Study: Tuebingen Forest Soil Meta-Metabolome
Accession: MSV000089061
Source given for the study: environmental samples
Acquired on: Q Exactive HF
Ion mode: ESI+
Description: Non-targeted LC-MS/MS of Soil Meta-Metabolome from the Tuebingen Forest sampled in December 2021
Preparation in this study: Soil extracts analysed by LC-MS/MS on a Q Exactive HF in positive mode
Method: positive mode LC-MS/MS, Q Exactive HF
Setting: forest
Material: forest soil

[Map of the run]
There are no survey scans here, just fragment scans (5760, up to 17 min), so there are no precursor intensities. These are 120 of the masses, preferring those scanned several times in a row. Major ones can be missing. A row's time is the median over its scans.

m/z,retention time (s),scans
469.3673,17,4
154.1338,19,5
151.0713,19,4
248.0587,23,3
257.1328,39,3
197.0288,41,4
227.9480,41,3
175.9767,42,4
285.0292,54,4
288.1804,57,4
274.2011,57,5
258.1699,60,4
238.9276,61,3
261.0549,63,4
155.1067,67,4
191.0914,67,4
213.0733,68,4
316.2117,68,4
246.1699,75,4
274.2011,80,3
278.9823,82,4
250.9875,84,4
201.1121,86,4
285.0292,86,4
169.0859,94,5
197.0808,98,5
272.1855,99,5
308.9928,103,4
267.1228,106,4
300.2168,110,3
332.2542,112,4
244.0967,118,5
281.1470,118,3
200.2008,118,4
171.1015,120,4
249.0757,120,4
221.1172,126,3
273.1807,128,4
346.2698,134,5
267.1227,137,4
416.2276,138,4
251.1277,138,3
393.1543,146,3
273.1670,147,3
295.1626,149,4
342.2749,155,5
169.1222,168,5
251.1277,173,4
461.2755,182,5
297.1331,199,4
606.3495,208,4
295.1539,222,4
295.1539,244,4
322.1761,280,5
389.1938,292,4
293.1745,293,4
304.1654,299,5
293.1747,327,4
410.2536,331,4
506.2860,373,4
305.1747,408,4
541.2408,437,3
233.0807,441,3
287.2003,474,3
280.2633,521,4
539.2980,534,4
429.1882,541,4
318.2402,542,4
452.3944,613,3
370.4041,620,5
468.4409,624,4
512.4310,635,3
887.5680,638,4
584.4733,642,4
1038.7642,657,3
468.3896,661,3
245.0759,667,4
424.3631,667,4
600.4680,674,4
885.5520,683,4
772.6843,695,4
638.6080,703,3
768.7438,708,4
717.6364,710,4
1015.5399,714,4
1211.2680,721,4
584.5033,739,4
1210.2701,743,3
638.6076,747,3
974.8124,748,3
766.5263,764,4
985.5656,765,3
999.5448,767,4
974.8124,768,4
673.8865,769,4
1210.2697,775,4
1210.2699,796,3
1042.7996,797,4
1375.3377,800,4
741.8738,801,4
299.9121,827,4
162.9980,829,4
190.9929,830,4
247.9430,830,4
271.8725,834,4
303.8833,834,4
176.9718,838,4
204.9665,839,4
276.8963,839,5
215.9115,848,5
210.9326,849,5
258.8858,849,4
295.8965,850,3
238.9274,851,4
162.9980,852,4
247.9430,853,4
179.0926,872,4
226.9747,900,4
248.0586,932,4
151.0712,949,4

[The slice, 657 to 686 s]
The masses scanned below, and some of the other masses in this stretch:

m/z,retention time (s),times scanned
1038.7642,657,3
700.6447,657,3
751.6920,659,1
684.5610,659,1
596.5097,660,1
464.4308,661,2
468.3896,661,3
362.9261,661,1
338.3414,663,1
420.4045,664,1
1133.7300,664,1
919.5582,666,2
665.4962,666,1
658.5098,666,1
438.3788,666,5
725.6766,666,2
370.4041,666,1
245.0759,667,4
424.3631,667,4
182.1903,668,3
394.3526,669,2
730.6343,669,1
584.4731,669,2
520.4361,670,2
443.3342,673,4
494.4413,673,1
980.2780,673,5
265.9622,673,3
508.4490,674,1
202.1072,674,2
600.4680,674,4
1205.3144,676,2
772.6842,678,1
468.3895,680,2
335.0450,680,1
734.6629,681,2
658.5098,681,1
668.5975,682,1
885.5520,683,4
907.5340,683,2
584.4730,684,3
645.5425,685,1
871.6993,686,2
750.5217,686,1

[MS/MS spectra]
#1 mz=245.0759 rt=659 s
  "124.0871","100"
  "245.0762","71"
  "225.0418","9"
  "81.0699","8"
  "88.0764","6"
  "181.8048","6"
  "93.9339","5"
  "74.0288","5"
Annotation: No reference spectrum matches. Formula: undetermined. By mass alone: 124.0871 C6H10N3+, 88.0764 C4H10NO+.

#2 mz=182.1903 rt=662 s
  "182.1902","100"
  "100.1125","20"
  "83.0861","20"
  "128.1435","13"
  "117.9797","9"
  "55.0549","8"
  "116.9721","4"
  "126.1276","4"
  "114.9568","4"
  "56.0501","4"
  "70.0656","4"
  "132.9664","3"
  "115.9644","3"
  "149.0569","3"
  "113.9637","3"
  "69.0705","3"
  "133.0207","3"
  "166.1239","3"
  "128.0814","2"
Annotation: Ion formula C12H24N+; adduct and structure open. Class: Organonitrogen compounds.
Assigned peaks: 55.0549 C4H7+ (C8H17N lost); 56.0501 C3H6N+ (C9H18 lost); 69.0705 C5H9+ (C7H15N lost); 70.0656 C4H8N+ (C8H16 lost); 83.0861 C6H11+ (C6H13N lost); 100.1125 C6H14N+ (C6H10 lost); 126.1276 C8H16N+ (C4H8 lost); 128.1435 C8H18N+ (C4H6 lost); 182.1902 precursor

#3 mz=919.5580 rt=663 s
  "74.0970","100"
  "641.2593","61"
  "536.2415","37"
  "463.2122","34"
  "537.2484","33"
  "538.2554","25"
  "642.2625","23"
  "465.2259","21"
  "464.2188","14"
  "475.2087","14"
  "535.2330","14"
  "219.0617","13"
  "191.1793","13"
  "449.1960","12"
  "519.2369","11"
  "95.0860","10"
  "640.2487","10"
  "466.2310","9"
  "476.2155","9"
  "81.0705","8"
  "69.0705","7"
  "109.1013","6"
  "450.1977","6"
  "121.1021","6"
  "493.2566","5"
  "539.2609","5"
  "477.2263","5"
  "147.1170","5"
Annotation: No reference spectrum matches. Formula: undetermined. By mass alone: 109.1013 C8H13+, 95.0860 C7H11+, 81.0705 C6H9+, 74.0970 C4H12N+, 69.0705 C5H9+.

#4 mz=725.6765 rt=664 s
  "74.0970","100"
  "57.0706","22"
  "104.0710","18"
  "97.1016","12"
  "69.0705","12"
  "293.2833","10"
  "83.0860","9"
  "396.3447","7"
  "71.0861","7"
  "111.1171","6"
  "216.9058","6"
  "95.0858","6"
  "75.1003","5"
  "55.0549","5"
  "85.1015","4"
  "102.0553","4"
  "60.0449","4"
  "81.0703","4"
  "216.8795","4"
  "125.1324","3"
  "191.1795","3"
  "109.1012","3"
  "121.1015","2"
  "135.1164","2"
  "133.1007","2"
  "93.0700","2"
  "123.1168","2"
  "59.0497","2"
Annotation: Tentative composition C44H89N2O5+. This ion alone may not settle the call.
Assigned peaks: 55.0549 C4H7+; 57.0706 C4H9+; 60.0449 C2H6NO+; 69.0705 C5H9+; 71.0861 C5H11+; 74.0970 C4H12N+; 83.0860 C6H11+; 85.1015 C6H13+; 95.0858 C7H11+; 97.1016 C7H13+; 102.0553 C4H8NO2+; 104.0710 C4H10NO2+; 111.1171 C8H15+

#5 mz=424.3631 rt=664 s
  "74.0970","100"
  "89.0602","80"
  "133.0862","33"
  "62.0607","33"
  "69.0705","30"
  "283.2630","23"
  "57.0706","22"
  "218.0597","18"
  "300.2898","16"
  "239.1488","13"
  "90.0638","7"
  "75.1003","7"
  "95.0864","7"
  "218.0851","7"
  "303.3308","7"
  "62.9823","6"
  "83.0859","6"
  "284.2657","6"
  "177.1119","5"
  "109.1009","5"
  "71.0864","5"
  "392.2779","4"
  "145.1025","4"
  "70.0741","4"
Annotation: Ion formula C22H50NO6+; adduct and structure open. Class: Organooxygen compounds.
Assigned peaks: 57.0706 C4H9+; 69.0705 C5H9+; 71.0864 C5H11+; 83.0859 C6H11+; 95.0864 C7H11+; 109.1009 C8H13+; 239.1488 C10H23O6+ (C12H27N lost)

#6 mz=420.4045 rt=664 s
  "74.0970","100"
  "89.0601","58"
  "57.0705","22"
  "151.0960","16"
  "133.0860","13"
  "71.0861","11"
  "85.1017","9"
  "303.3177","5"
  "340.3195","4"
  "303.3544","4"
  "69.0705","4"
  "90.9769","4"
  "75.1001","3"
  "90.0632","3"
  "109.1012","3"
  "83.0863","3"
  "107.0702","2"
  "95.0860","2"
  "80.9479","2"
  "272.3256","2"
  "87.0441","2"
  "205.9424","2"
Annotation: Ion formula C24H54NO4+; adduct and structure open. Class: Organooxygen compounds.
Assigned peaks: 57.0705 C4H9+; 69.0705 C5H9+; 71.0861 C5H11+; 85.1017 C6H13+; 151.0960 C6H15O4+

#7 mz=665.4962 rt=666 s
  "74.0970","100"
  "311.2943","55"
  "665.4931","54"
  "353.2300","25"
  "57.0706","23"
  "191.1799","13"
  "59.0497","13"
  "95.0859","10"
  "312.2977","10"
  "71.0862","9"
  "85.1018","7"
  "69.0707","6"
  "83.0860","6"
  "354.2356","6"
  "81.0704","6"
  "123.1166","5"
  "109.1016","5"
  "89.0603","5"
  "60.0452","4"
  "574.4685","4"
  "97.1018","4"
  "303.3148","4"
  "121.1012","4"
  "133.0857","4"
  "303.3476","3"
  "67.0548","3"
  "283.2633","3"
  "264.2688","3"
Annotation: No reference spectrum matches. Formula: undetermined. By mass alone: 123.1166 C9H15+, 109.1016 C8H13+, 95.0859 C7H11+, 89.0603 C4H9O2+, 85.1018 C6H13+, 83.0860 C6H11+, 81.0704 C6H9+, 74.0970 C4H12N+, 59.0497 C3H7O+.

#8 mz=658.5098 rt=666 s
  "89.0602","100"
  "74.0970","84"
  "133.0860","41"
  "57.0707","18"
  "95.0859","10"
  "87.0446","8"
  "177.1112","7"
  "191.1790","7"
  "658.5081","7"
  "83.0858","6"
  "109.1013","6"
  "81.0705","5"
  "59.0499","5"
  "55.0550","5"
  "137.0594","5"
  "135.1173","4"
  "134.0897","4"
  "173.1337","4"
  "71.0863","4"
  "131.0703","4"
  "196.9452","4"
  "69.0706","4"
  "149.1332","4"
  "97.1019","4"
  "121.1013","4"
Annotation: Ion formula C33H72NO11+; adduct and structure open. Class: Organooxygen compounds. This scan alone may not settle the call.
Assigned peaks: 55.0550 C4H7+; 57.0707 C4H9+; 59.0499 C3H7O+; 81.0705 C6H9+; 83.0858 C6H11+; 87.0446 C4H7O2+; 89.0602 C4H9O2+; 95.0859 C7H11+; 109.1013 C8H13+; 135.1173 C10H15+; 137.0594 C8H9O2+; 173.1337 C13H17+; 191.1790 C14H23+; 658.5081 precursor

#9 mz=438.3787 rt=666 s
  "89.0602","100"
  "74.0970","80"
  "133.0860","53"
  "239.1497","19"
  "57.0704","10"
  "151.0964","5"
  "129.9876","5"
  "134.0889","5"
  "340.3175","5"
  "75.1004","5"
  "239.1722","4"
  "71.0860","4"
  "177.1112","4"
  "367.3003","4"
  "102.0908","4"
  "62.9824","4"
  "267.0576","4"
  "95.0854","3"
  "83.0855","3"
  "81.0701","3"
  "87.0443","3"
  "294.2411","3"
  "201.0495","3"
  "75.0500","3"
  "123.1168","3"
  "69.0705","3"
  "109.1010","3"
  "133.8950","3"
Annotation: Ion formula C23H52NO6+; adduct and structure open. Class: Organooxygen compounds.
Assigned peaks: 57.0704 C4H9+; 151.0964 C6H15O4+; 239.1497 C10H23O6+ (C13H29N lost)

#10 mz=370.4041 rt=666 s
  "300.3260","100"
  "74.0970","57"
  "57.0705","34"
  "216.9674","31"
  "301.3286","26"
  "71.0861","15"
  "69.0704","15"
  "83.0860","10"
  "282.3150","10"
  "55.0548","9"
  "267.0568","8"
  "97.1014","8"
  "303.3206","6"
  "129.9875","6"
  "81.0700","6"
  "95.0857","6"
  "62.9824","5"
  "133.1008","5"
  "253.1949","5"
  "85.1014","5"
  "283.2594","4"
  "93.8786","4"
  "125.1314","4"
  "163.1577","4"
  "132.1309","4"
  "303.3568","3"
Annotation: Ion formula C24H52NO+; adduct and structure open.
Assigned peaks: 55.0548 C4H7+; 57.0705 C4H9+; 69.0704 C5H9+; 71.0861 C5H11+; 74.0970 C4H12N+; 81.0700 C6H9+; 83.0860 C6H11+; 85.1014 C6H13+; 95.0857 C7H11+; 97.1014 C7H13+; 300.3260 C19H42NO+ (C5H10 lost)

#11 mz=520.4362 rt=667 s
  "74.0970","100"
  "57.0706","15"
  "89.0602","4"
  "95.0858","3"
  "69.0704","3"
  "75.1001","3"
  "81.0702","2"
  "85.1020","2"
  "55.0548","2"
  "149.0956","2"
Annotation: Tentative composition C32H58NO4+.
Assigned peaks: 57.0706 C4H9+; 74.0970 C4H12N+

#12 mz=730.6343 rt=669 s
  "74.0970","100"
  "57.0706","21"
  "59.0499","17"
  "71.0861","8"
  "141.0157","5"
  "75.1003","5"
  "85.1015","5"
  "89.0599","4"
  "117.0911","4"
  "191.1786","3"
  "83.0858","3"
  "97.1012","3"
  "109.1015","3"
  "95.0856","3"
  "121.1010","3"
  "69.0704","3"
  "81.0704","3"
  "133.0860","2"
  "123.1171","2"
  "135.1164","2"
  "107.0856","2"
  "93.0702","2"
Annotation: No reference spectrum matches. Ranked ion formulas (unconfirmed): C46H84NO5+, score 0.55. Under C46H84NO5+: fragments: 85.1015 C6H13+, 71.0861 C5H11+, 59.0499 C3H7O+, 57.0706 C4H9+.

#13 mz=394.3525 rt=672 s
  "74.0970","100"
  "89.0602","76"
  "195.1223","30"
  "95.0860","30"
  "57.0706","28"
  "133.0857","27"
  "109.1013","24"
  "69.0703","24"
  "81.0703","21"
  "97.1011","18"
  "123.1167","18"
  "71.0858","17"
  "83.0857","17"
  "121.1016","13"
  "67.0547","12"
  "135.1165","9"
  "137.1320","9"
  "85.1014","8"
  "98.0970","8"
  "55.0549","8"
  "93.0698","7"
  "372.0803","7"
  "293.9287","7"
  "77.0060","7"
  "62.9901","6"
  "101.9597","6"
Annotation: Ion formula C21H48NO5+; adduct and structure open. Class: Organooxygen compounds. This scan alone may not settle the call.
Assigned peaks: 55.0549 C4H7+; 57.0706 C4H9+; 67.0547 C5H7+; 69.0703 C5H9+; 71.0858 C5H11+; 81.0703 C6H9+; 83.0857 C6H11+; 85.1014 C6H13+; 93.0698 C7H9+; 95.0860 C7H11+; 97.1011 C7H13+; 109.1013 C8H13+; 123.1167 C9H15+; 135.1165 C10H15+; 137.1320 C10H17+; 195.1223 C8H19O5+ (C13H29N lost)

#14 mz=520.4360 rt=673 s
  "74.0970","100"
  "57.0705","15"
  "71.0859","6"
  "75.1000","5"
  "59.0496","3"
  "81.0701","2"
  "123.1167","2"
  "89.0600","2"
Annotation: Tentative composition C32H58NO4+.
Assigned peaks: 57.0705 C4H9+; 71.0859 C5H11+; 74.0970 C4H12N+

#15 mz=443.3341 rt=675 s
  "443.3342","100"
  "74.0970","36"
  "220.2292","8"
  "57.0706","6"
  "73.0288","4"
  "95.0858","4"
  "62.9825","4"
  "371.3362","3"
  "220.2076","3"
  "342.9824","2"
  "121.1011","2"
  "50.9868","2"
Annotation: Ion formula C23H48NaO6+; adduct and structure open. This ion alone may not settle the call.

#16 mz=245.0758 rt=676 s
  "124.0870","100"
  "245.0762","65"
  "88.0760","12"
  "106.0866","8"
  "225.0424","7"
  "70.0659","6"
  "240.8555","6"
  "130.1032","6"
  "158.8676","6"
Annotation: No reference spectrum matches. Formula: undetermined. By mass alone: 124.0870 C6H10N3+, 106.0866 C4H12NO2+, 88.0760 C4H10NO+.

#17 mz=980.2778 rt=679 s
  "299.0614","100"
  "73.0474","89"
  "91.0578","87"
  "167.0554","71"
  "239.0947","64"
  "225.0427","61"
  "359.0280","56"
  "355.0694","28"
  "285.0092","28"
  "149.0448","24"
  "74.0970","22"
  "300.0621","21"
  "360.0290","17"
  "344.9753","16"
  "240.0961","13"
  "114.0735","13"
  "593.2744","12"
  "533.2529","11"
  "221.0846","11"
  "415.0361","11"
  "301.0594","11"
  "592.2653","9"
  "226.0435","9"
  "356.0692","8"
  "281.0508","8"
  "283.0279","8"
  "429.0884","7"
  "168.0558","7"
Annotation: Reads as siloxane background ion.

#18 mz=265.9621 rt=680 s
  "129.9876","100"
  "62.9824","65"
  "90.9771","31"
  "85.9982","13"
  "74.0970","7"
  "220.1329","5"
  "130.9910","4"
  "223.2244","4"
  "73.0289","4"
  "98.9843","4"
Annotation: Reads as inorganic or metal-containing ion.

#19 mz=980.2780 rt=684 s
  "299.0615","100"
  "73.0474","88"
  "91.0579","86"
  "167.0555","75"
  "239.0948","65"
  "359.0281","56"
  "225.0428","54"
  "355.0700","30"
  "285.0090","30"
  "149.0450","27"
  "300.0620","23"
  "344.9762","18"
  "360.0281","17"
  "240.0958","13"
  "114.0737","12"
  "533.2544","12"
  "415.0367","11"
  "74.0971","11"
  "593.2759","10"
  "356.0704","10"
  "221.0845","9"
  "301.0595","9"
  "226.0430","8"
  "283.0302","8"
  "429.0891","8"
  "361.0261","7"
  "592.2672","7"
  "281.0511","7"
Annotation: Reads as siloxane background ion.

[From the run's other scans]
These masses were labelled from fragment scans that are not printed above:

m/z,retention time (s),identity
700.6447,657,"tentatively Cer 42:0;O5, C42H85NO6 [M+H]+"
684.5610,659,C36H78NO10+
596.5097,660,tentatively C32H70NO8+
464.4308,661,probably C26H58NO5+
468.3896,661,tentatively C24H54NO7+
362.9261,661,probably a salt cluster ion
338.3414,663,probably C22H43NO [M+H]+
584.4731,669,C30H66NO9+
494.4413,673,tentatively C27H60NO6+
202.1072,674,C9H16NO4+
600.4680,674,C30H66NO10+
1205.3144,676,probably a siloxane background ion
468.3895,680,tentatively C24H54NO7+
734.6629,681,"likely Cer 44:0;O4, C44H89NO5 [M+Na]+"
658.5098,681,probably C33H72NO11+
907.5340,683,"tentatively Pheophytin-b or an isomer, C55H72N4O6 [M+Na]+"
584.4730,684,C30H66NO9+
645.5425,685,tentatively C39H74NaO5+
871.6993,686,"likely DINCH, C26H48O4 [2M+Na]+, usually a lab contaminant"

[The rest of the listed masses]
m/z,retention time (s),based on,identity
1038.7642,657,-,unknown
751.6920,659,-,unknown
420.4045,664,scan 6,C24H54NO4+
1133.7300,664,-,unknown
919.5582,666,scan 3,unknown
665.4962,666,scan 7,unknown
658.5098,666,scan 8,probably C33H72NO11+
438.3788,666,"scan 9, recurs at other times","C23H52NO6+ (perhaps background, or a peak's tail)"
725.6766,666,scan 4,tentatively C44H89N2O5+
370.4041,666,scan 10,C24H52NO+
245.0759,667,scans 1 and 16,unknown
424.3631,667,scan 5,C22H50NO6+
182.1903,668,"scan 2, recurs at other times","C12H24N+ (perhaps background, or a peak's tail)"
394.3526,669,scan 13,probably C21H48NO5+
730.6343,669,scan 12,unknown
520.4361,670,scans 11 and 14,tentatively C32H58NO4+
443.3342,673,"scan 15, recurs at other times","probably C23H48NaO6+ (perhaps background, or a peak's tail)"
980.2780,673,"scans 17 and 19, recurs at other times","probably a siloxane background ion (perhaps background, or a peak's tail)"
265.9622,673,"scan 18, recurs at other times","probably an inorganic or metal-containing ion (perhaps background, or a peak's tail)"
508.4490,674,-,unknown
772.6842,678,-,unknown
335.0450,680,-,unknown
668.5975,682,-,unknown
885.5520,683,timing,probably [M+H]+ of the molecule that gives 907.5340 (tentatively Pheophytin-b or an isomer)
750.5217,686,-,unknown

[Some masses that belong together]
- At 683 s, 2 masses probably come from one molecule, tentatively Pheophytin-b or an isomer (C55H72N4O6): 907.5340 [M+Na]+ and 885.5520 [M+H]+.